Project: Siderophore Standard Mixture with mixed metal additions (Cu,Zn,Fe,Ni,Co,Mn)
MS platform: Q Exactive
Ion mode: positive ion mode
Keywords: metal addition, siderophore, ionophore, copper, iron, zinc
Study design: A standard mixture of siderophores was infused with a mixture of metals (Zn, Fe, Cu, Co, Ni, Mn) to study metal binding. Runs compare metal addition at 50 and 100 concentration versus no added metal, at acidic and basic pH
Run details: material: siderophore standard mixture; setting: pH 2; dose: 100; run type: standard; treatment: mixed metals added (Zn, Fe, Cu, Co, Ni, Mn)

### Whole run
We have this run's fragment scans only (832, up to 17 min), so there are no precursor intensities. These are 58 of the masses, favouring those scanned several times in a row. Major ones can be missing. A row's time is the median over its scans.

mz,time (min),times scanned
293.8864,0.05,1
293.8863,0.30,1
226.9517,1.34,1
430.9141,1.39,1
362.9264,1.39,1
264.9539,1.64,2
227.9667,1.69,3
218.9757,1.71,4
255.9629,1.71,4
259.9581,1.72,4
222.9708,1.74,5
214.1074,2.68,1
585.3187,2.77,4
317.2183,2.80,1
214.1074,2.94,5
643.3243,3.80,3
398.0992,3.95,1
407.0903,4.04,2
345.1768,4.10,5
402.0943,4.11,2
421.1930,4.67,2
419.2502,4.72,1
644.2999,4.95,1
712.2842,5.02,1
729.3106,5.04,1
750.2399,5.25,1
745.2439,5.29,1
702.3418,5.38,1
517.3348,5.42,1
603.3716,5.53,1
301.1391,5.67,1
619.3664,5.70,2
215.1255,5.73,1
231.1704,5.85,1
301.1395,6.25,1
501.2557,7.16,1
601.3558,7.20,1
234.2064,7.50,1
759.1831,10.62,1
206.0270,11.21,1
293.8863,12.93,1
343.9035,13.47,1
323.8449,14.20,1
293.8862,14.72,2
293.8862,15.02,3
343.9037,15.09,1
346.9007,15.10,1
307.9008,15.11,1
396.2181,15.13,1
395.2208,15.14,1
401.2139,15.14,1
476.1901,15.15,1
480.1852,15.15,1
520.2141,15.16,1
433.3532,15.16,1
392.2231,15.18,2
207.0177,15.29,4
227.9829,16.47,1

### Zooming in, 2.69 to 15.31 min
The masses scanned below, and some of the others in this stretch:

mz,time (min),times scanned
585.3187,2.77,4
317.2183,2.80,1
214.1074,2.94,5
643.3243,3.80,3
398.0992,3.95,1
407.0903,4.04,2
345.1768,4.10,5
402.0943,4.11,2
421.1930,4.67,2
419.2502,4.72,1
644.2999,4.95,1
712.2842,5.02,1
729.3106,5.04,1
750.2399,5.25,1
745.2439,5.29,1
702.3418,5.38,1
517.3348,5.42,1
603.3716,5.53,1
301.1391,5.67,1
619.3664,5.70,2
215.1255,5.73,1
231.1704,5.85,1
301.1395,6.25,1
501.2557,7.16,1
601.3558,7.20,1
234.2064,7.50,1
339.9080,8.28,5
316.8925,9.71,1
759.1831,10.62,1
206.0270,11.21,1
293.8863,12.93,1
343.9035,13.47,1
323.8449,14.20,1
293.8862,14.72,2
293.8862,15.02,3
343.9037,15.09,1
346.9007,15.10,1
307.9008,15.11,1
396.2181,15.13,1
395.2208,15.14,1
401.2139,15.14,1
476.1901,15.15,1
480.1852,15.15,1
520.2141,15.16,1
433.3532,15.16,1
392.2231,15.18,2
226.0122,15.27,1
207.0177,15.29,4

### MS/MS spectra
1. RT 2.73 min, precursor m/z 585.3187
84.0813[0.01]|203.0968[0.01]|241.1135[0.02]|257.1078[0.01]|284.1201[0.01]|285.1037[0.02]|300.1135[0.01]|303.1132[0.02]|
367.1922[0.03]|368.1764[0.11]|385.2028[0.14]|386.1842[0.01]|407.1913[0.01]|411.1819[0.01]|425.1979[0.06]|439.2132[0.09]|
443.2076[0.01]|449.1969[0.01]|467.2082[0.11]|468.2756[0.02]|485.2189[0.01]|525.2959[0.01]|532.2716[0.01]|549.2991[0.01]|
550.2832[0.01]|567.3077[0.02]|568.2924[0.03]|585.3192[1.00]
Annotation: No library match. No confident formula. Neutral losses: NH3 to 568.2924, H2O to 567.3077.

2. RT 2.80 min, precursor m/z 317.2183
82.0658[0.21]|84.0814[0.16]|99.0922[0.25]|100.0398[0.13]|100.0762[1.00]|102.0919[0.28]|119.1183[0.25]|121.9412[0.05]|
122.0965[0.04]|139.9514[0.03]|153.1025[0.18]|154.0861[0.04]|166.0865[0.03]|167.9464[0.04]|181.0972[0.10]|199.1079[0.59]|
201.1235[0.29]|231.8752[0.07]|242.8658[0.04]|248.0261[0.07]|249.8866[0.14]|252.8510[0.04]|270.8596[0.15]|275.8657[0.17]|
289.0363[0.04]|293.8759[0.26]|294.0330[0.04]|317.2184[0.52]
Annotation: Ion C14H29N4O4+, likely [M+H]+ of C14H28N4O4; structure open. Confidence 0.85.
Candidates for C14H28N4O4 [M+H]+, with the chance of each: NCCCCCN(O)C(=O)CCC(=O)NCCCCC=NO (in silico), p=22% | none of these, p=78%
Peak formulas, by exact mass: 317.2184 C14H29N4O4+ precursor | 201.1235 C9H17N2O3+ | 199.1079 C9H15N2O3+ | 154.0861 C8H12NO2+ | 153.1025 C8H13N2O+ | 122.0965 C8H12N+ | 119.1183 C5H15N2O+ | 102.0919 C5H12NO+ | 100.0762 C5H10NO+ | 100.0398 C4H6NO2+ | 99.0922 C5H11N2+ | 84.0814 C5H10N+ | 82.0658 C5H8N+

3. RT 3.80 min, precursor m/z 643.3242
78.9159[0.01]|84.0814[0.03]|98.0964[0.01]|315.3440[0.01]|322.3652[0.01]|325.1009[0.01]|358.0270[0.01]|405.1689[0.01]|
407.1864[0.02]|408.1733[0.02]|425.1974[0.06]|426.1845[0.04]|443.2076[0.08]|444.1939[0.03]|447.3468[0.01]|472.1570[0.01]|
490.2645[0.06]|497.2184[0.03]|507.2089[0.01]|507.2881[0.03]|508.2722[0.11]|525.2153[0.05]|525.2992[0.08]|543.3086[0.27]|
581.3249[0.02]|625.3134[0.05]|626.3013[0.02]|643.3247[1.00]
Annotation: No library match. Formula candidates: C38H44N4NaO4+ 0.12. Neutral losses: H2O to 625.3134.

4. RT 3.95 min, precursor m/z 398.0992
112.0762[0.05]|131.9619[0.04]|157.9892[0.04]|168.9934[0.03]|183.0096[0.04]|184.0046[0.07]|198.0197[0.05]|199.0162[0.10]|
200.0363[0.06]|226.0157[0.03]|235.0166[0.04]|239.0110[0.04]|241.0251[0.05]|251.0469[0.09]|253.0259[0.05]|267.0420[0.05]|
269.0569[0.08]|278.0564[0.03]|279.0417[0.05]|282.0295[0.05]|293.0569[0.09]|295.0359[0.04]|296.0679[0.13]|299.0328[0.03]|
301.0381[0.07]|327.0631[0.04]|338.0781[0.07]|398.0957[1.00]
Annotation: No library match. No confident formula. Neutral losses: C2H4O2 to 338.0781, C5H7NO3 to 269.0569.

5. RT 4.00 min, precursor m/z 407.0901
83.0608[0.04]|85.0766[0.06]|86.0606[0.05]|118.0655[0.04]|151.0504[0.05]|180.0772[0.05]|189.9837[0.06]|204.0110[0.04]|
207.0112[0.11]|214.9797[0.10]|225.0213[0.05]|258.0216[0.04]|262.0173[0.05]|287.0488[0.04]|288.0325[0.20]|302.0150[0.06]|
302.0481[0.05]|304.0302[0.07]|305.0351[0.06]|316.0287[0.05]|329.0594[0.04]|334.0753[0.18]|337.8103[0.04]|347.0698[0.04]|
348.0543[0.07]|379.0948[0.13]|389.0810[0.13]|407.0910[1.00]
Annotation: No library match. No confident formula. Neutral losses: H2O to 389.0810, CO to 379.0948, C2H4O2 to 347.0698, C8H13NO5 to 204.0110.

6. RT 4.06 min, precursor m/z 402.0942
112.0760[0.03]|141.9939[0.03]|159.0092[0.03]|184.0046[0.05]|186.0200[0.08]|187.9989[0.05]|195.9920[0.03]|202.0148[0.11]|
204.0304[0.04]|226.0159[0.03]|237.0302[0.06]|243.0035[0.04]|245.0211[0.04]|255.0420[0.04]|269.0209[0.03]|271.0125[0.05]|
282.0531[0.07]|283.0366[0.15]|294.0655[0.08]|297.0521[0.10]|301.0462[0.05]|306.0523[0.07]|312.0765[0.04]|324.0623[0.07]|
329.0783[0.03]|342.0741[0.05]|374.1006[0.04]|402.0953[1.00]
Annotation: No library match. Formula candidates: C13H21N3NaO8S+ 0.29. Neutral losses: CO to 374.1006, C2H4O2 to 342.0741.

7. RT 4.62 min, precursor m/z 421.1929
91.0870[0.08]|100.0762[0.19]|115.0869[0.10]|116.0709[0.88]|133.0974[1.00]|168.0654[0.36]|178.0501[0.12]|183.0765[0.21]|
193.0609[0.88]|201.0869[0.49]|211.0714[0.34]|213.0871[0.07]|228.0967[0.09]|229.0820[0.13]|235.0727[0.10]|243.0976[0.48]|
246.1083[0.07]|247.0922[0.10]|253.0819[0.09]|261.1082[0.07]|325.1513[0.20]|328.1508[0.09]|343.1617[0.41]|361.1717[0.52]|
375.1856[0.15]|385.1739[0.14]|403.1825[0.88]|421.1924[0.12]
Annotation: Schizokinen, C16H28N4O9, [M+H]+, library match (level 2). SMILES CC(=O)N(O)CCCNC(=O)CC(O)(CC(=O)NCCCN(O)C(C)=O)C(=O)O. Class: Fatty Acyls.
Peak formulas, by exact mass: 421.1924 C16H29N4O9+ precursor | 403.1825 C16H27N4O8+ (H2O lost) | 361.1717 C14H25N4O7+ (C2H4O2 lost) | 343.1617 C14H23N4O6+ (C2H6O3 lost) | 328.1508 C14H22N3O6+ (C2H7NO3 lost) | 325.1513 C14H21N4O5+ | 261.1082 C10H17N2O6+ (piece *CC(O)(CC(=O)NCCCN(O)C(C)=O)C(=O)O) | 247.0922 C9H15N2O6+ (piece *C(O)(CC(=O)NCCCN(O)C(C)=O)C(=O)O) | 246.1083 C9H16N3O5+ | 243.0976 C10H15N2O5+ | 229.0820 C9H13N2O5+ | 213.0871 C9H13N2O4+ | 211.0714 C9H11N2O4+ | 201.0869 C8H13N2O4+ | 193.0609 C9H9N2O3+ | 183.0765 C8H11N2O3+ | 178.0501 C9H8NO3+ | 168.0654 C8H10NO3+ | 133.0974 C5H13N2O2+ (piece *NCCCN(O)C(C)=O) | 116.0709 C5H10NO2+ (piece *CCCN(O)C(C)=O) | 115.0869 C5H11N2O+ | 100.0762 C5H10NO+

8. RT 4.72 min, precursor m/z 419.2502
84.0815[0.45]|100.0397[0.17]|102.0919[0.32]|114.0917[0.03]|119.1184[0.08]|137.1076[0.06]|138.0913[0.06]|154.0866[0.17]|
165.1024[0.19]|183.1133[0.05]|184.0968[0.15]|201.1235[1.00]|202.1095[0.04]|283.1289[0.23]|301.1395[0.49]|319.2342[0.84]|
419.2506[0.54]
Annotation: Ion C18H35N4O7+, likely [M+H]+ of C18H34N4O7; structure open. Confidence 0.98. Likely class: Fatty Acyls.
Candidates for C18H34N4O7 [M+H]+, with the chance of each: bisucaberin B, NCCCCCN(O)C(=O)CCC(=O)NCCCCCN(O)C(=O)CCC(=O)O, p=49% | none of these, p=51%
Peak formulas, by exact mass: 419.2506 C18H35N4O7+ precursor | 319.2342 C14H31N4O4+ | 301.1395 C13H21N2O6+ | 201.1235 C9H17N2O3+ | 184.0968 C9H14NO3+ | 183.1133 C9H15N2O2+ | 165.1024 C9H13N2O+ | 154.0866 C8H12NO2+ | 138.0913 C8H12NO+ | 137.1076 C8H13N2+ | 119.1184 C5H15N2O+ | 102.0919 C5H12NO+ | 100.0397 C4H6NO2+ | 84.0815 C5H10N+

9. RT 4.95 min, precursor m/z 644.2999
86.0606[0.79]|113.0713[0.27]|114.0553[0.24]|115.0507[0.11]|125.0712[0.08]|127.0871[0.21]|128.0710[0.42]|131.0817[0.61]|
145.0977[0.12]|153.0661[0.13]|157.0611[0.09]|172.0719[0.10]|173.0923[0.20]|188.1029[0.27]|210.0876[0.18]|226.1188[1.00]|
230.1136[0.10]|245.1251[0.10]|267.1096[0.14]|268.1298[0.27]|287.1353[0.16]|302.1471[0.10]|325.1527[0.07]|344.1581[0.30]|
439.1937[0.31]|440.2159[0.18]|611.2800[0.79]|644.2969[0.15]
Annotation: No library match. No confident formula.

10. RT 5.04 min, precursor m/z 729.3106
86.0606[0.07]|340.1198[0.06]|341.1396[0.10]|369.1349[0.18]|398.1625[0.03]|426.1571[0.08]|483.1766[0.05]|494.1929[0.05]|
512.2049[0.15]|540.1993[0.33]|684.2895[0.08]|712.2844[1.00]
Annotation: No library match. Formula candidates: C37H46N4NaO10+ 0.41; C37H44F3N4O8+ 0.11. Neutral losses: NH3 to 712.2844.

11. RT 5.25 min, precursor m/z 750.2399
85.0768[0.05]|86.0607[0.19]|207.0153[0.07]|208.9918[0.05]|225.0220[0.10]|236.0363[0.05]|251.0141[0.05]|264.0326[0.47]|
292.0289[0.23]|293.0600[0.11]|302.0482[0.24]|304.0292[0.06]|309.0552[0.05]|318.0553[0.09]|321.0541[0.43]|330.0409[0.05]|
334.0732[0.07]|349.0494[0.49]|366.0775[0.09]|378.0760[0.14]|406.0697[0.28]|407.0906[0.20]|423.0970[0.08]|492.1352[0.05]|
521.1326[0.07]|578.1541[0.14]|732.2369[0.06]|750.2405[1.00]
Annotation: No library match. Formula candidates: C39H44NO10S2+ 0.46.

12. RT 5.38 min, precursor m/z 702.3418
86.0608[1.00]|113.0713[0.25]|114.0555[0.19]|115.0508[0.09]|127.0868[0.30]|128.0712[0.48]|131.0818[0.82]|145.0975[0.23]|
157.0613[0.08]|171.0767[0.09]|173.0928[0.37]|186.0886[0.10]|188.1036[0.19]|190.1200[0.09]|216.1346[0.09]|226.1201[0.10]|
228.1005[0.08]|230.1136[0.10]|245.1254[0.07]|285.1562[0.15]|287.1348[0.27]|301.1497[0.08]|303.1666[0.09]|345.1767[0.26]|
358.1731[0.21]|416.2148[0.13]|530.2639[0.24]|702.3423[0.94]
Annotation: Ion C28H48N9O12+, likely [M+H]+ of C28H47N9O12; structure open. Confidence 0.96. Likely class: Carboxylic acids and derivatives.
Candidates for C28H47N9O12 [M+H]+, with the chance of each: CC(=O)N(O)CCCC1NC(=O)CNC(=O)CNC(=O)C(C)NC(=O)C(CCCN(O)C(C)=O)NC(=O)C(CCCN(O)C(C)=O)NC1=O (in silico), p=15% | CC(=O)N(O)CCCC1N=C(O)CN=C(O)C(C)N=C(O)CN=C(O)C(CCCN(O)C(C)=O)N=C(O)C(CCCN(O)C(C)=O)N=C1O, p=5% | none of these, p=80%
Peak formulas, by exact mass: 702.3423 C28H48N9O12+ precursor | 303.1666 C12H23N4O5+ | 301.1497 C11H25O9+ | 285.1562 C12H21N4O4+ | 230.1136 C9H16N3O4+ | 226.1201 C12H18O4+• | 216.1346 C9H18N3O3+ | 188.1036 C7H14N3O3+ | 173.0928 C7H13N2O3+ | 171.0767 C7H11N2O3+ | 157.0613 C6H9N2O3+ | 145.0975 C6H13N2O2+ | 131.0818 C5H11N2O2+ | 128.0712 C6H10NO2+ | 127.0868 C6H11N2O+ | 115.0508 C4H7N2O2+ | 114.0555 C5H8NO2+ | 113.0713 C5H9N2O+ | 86.0608 C4H8NO+

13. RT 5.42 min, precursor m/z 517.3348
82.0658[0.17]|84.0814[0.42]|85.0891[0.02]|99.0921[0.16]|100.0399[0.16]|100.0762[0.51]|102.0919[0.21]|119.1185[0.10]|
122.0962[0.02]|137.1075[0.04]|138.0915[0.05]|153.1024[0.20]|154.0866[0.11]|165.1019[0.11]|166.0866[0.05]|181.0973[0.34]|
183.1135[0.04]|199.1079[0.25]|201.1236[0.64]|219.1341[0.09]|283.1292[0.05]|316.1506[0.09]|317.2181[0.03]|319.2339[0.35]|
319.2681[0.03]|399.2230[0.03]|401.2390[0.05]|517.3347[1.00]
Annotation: [M+H]+ of C23H44N6O7; a weak lead is abloxime / IC202C, NCCCCCN(O)C(=O)CCC(=O)NCCCCCN(O)C(=O)CCC(=O)NCCCCC=NO or something close to it. Confidence 0.65.
Candidates for C23H44N6O7 [M+H]+, with the chance of each: abloxime / IC202C, NCCCCCN(O)C(=O)CCC(=O)NCCCCCN(O)C(=O)CCC(=O)NCCCCC=NO, p=21% | none of these, p=79%
Peak formulas, by exact mass: 517.3347 C23H45N6O7+ precursor | 401.2390 C18H33N4O6+ | 399.2230 C18H31N4O6+ | 319.2339 C14H31N4O4+ | 317.2181 C14H29N4O4+ | 316.1506 C13H22N3O6+ | 283.1292 C13H19N2O5+ | 219.1341 C9H19N2O4+ | 201.1236 C9H17N2O3+ | 199.1079 C9H15N2O3+ | 183.1135 C9H15N2O2+ | 181.0973 C9H13N2O2+ | 166.0866 C9H12NO2+ | 165.1019 C9H13N2O+ | 154.0866 C8H12NO2+ | 153.1024 C8H13N2O+ | 138.0915 C8H12NO+ | 137.1075 C8H13N2+ | 119.1185 C5H15N2O+ | 102.0919 C5H12NO+ | 100.0762 C5H10NO+ | 100.0399 C4H6NO2+ | 99.0921 C5H11N2+ | 84.0814 C5H10N+ | 82.0658 C5H8N+

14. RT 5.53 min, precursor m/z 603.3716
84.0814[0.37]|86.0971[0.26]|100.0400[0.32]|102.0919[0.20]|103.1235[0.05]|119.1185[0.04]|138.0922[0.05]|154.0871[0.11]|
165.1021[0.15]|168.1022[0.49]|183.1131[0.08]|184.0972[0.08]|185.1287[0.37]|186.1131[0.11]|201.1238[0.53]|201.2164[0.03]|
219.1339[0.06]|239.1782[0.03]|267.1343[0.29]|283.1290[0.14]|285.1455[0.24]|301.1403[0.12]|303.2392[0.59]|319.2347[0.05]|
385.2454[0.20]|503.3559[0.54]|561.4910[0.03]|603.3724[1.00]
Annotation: Ion C27H51N6O9+, likely [M+H]+ of C27H50N6O9; structure open. Confidence 0.97.
Candidates for C27H50N6O9 [M+H]+, with the chance of each: NCCCCCNC(=O)CCC(=O)N(O)CCCCCNC(=O)CCC(=O)N(O)CCCCCNC(=O)CCC(=O)O (in silico), p=11% | O=C1CCC(=O)N(O)CCCCCNC(=O)CCC(=O)N(O)CCCCCNC(=O)CCC(O)N(O)CCCCCN1, p=9% | none of these, p=80%
Peak formulas, by exact mass: 603.3724 C27H51N6O9+ precursor | 503.3559 C23H47N6O6+ | 385.2454 C18H33N4O5+ | 319.2347 C14H31N4O4+ | 303.2392 C14H31N4O3+ | 283.1290 C13H19N2O5+ | 267.1343 C13H19N2O4+ | 219.1339 C9H19N2O4+ | 201.1238 C9H17N2O3+ | 186.1131 C9H16NO3+ | 185.1287 C9H17N2O2+ | 184.0972 C9H14NO3+ | 183.1131 C9H15N2O2+ | 168.1022 C9H14NO2+ | 165.1021 C9H13N2O+ | 154.0871 C8H12NO2+ | 138.0922 C8H12NO+ | 119.1185 C5H15N2O+ | 103.1235 C5H15N2+ | 102.0919 C5H12NO+ | 100.0400 C4H6NO2+ | 86.0971 C5H12N+ | 84.0814 C5H10N+

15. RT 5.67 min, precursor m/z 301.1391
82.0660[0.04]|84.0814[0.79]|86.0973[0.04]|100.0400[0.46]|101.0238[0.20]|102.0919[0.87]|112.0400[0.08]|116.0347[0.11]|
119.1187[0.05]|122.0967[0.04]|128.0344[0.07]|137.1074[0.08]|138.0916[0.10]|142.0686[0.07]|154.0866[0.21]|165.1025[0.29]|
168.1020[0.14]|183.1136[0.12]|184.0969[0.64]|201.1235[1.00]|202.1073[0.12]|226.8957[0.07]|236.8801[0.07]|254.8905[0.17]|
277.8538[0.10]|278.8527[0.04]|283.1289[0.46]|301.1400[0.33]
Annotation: Composition C13H21N2O6+; not identified further. Confidence 0.99.
Peak formulas, by exact mass: 301.1400 C13H21N2O6+ precursor | 283.1289 C13H19N2O5+ (H2O lost) | 202.1073 C9H16NO4+ (C4H5NO2 lost) | 201.1235 C9H17N2O3+ | 184.0969 C9H14NO3+ | 183.1136 C9H15N2O2+ | 168.1020 C9H14NO2+ | 165.1025 C9H13N2O+ | 154.0866 C8H12NO2+ | 138.0916 C8H12NO+ | 137.1074 C8H13N2+ | 128.0344 C5H6NO3+ | 122.0967 C8H12N+ | 119.1187 C5H15N2O+ | 116.0347 C4H6NO3+ | 112.0400 C5H6NO2+ | 102.0919 C5H12NO+ | 101.0238 C4H5O3+ | 100.0400 C4H6NO2+ | 86.0973 C5H12N+ | 84.0814 C5H10N+ | 82.0660 C5H8N+

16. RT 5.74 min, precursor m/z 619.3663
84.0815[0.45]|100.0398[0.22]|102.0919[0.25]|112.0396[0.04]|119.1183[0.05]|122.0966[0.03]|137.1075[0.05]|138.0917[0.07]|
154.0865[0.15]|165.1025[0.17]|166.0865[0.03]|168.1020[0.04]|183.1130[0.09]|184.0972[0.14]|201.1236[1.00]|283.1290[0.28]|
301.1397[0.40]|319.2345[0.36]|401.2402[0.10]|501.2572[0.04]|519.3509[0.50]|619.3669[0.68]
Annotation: Composition C27H51N6O10+; not identified further. Confidence 1.00. Likely class: Fatty Acyls.
Peak formulas, by exact mass: 619.3669 C27H51N6O10+ precursor | 519.3509 C23H47N6O7+ | 501.2572 C22H37N4O9+ | 401.2402 C18H33N4O6+ | 319.2345 C14H31N4O4+ | 301.1397 C13H21N2O6+ | 283.1290 C13H19N2O5+ | 201.1236 C9H17N2O3+ | 184.0972 C9H14NO3+ | 183.1130 C9H15N2O2+ | 165.1025 C9H13N2O+ | 154.0865 C8H12NO2+ | 138.0917 C8H12NO+ | 137.1075 C8H13N2+ | 119.1183 C5H15N2O+ | 102.0919 C5H12NO+ | 100.0398 C4H6NO2+ | 84.0815 C5H10N+

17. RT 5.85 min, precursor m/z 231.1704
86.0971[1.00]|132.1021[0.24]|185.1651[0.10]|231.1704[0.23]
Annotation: Ion C11H23N2O3+, likely [M+H]+ of C11H22N2O3; structure open. Confidence 0.99. Likely class: Carboxylic acids and derivatives.
Peak formulas, by exact mass: 231.1704 C11H23N2O3+ precursor | 185.1651 C10H21N2O+ (CH2O2 lost) | 132.1021 C6H14NO2+ (C5H9NO lost) | 86.0971 C5H12N+

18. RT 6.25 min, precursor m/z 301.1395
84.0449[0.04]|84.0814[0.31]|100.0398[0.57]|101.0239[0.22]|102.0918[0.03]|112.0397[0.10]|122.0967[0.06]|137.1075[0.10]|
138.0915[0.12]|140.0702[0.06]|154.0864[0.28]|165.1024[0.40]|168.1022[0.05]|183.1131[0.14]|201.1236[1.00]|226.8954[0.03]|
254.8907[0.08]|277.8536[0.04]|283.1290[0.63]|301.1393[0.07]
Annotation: Composition C13H21N2O6+; not identified further. Confidence 1.00.
Peak formulas, by exact mass: 301.1393 C13H21N2O6+ precursor | 283.1290 C13H19N2O5+ (H2O lost) | 201.1236 C9H17N2O3+ | 183.1131 C9H15N2O2+ | 168.1022 C9H14NO2+ | 165.1024 C9H13N2O+ | 154.0864 C8H12NO2+ | 140.0702 C7H10NO2+ | 138.0915 C8H12NO+ | 137.1075 C8H13N2+ | 122.0967 C8H12N+ | 112.0397 C5H6NO2+ | 101.0239 C4H5O3+ | 100.0398 C4H6NO2+ | 84.0814 C5H10N+ | 84.0449 C4H6NO+

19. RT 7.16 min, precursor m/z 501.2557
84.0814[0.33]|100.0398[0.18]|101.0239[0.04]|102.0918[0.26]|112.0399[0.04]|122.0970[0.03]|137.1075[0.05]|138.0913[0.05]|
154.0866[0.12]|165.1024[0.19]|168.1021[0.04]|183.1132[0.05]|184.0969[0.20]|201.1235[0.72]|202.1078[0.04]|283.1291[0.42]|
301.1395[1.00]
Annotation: Ion C22H37N4O9+, likely [M+H]+ of C22H36N4O9; structure open. Confidence 0.91.
Candidates for C22H36N4O9 [M+H]+, with the chance of each: O=C1CCC(=O)OC(=O)CCC(=O)N(O)CCCCCNC(=O)CCC(=O)N(O)CCCCCN1 (in silico), p=16% | none of these, p=84%
Peak formulas, by exact mass: 301.1395 C13H21N2O6+ | 283.1291 C13H19N2O5+ | 202.1078 C9H16NO4+ | 201.1235 C9H17N2O3+ | 184.0969 C9H14NO3+ | 183.1132 C9H15N2O2+ | 168.1021 C9H14NO2+ | 165.1024 C9H13N2O+ | 154.0866 C8H12NO2+ | 138.0913 C8H12NO+ | 137.1075 C8H13N2+ | 112.0399 C5H6NO2+ | 102.0918 C5H12NO+ | 101.0239 C4H5O3+ | 100.0398 C4H6NO2+ | 84.0814 C5H10N+

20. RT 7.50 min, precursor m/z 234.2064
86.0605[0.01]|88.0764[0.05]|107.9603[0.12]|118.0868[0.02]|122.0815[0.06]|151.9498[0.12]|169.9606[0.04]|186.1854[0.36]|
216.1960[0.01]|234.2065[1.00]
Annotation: Ion C12H28NO3+, likely [M+H]+ of C12H27NO3; structure open. Confidence 0.76.
Candidates for C12H27NO3 [M+H]+, with the chance of each: N,N-bis(2-hydroxyethyl)octan-1-amine oxide, CCCCCCCC[N+]([O-])(CCO)CCO, p=53% | CCCCC(CC)C[N+]([O-])(CCO)CCO (in silico), p=4% | none of these, p=43%
Peak formulas, by exact mass: 234.2065 C12H28NO3+ precursor | 186.1854 C11H24NO+ (CH4O2 lost) | 122.0815 C4H12NO3+ | 118.0868 C5H12NO2+ | 88.0764 C4H10NO+

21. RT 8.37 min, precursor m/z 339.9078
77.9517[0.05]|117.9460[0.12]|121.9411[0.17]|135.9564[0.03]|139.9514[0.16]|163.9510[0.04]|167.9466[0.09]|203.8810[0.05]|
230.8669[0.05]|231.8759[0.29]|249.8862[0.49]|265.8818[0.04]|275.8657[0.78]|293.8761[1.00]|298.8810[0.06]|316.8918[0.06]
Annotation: Reads as inorganic or metal-containing ion. Confidence 0.80.

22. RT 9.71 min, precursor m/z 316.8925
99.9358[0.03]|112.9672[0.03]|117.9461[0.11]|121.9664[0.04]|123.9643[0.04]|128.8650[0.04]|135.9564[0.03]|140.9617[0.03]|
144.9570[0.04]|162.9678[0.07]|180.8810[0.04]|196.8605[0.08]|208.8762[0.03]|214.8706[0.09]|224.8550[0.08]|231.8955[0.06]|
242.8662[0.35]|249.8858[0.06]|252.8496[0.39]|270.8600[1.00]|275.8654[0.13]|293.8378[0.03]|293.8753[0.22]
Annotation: Reads as inorganic or metal-containing ion. Confidence 0.80.

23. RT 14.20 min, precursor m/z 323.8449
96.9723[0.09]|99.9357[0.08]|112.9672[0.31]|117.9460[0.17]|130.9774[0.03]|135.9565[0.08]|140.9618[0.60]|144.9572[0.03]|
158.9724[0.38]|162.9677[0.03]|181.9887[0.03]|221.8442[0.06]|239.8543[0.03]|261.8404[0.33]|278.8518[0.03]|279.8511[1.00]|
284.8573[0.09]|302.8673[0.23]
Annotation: Reads as inorganic or metal-containing ion. Confidence 0.65.

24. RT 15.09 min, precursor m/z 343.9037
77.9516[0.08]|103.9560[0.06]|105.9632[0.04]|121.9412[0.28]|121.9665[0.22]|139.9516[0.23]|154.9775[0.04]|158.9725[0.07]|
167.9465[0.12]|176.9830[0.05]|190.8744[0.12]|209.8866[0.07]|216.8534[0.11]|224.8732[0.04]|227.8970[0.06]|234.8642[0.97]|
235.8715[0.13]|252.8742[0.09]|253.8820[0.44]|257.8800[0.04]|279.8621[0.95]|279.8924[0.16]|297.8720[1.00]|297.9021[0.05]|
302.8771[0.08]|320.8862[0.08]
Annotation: Reads as inorganic or metal-containing ion. Confidence 0.80.

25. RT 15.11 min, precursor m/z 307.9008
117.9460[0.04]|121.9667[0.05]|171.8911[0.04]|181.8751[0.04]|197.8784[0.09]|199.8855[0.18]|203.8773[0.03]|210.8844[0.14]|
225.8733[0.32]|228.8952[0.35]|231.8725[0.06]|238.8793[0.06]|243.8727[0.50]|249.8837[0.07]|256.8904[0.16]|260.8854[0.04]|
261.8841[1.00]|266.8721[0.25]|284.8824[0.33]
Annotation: Reads as inorganic or metal-containing ion. Confidence 0.80.

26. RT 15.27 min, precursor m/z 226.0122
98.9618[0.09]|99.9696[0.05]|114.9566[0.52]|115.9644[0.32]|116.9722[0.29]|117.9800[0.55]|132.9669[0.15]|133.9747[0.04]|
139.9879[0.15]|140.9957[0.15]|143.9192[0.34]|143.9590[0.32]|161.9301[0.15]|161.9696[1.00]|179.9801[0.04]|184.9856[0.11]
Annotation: Reads as inorganic or metal-containing ion. Confidence 0.80.

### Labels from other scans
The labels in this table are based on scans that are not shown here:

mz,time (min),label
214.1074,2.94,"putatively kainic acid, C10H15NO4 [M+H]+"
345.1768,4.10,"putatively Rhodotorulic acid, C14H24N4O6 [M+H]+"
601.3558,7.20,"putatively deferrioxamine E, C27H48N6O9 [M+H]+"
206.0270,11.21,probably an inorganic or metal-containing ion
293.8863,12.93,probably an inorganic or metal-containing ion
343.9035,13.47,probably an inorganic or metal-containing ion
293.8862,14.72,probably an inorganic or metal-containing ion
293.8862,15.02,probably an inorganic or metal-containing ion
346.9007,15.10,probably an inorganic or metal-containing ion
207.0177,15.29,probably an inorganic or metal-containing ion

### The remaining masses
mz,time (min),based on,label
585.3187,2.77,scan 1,unassigned
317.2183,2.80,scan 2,probably C14H28N4O4 [M+H]+
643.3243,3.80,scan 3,unassigned
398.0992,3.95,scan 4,unassigned
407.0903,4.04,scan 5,unassigned
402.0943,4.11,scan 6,unassigned
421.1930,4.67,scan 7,"putatively Schizokinen, C16H28N4O9 [M+H]+"
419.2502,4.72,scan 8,probably C18H34N4O7 [M+H]+
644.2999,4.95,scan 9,unassigned
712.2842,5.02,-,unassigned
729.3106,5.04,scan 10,unassigned
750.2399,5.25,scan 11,unassigned
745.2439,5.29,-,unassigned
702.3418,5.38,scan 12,probably C28H47N9O12 [M+H]+
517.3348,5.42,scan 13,"tentatively abloxime / IC202C or an isomer, C23H44N6O7 [M+H]+"
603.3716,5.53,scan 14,probably C27H50N6O9 [M+H]+
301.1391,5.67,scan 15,C13H21N2O6+
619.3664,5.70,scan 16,C27H51N6O10+
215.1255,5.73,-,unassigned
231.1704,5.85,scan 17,probably C11H22N2O3 [M+H]+
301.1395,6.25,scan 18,C13H21N2O6+
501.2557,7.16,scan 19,probably C22H36N4O9 [M+H]+
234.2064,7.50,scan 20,probably C12H27NO3 [M+H]+
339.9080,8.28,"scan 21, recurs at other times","probably an inorganic or metal-containing ion (perhaps background, or a peak's tail)"
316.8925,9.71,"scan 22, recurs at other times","probably an inorganic or metal-containing ion (perhaps background, or a peak's tail)"
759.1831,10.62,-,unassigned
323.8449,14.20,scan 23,probably an inorganic or metal-containing ion
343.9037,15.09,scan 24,probably an inorganic or metal-containing ion
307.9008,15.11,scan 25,probably an inorganic or metal-containing ion
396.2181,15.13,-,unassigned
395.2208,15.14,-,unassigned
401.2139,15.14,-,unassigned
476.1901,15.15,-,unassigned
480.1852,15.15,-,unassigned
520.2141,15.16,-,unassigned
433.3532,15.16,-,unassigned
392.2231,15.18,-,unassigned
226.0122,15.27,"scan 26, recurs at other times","probably an inorganic or metal-containing ion (perhaps background, or a peak's tail)"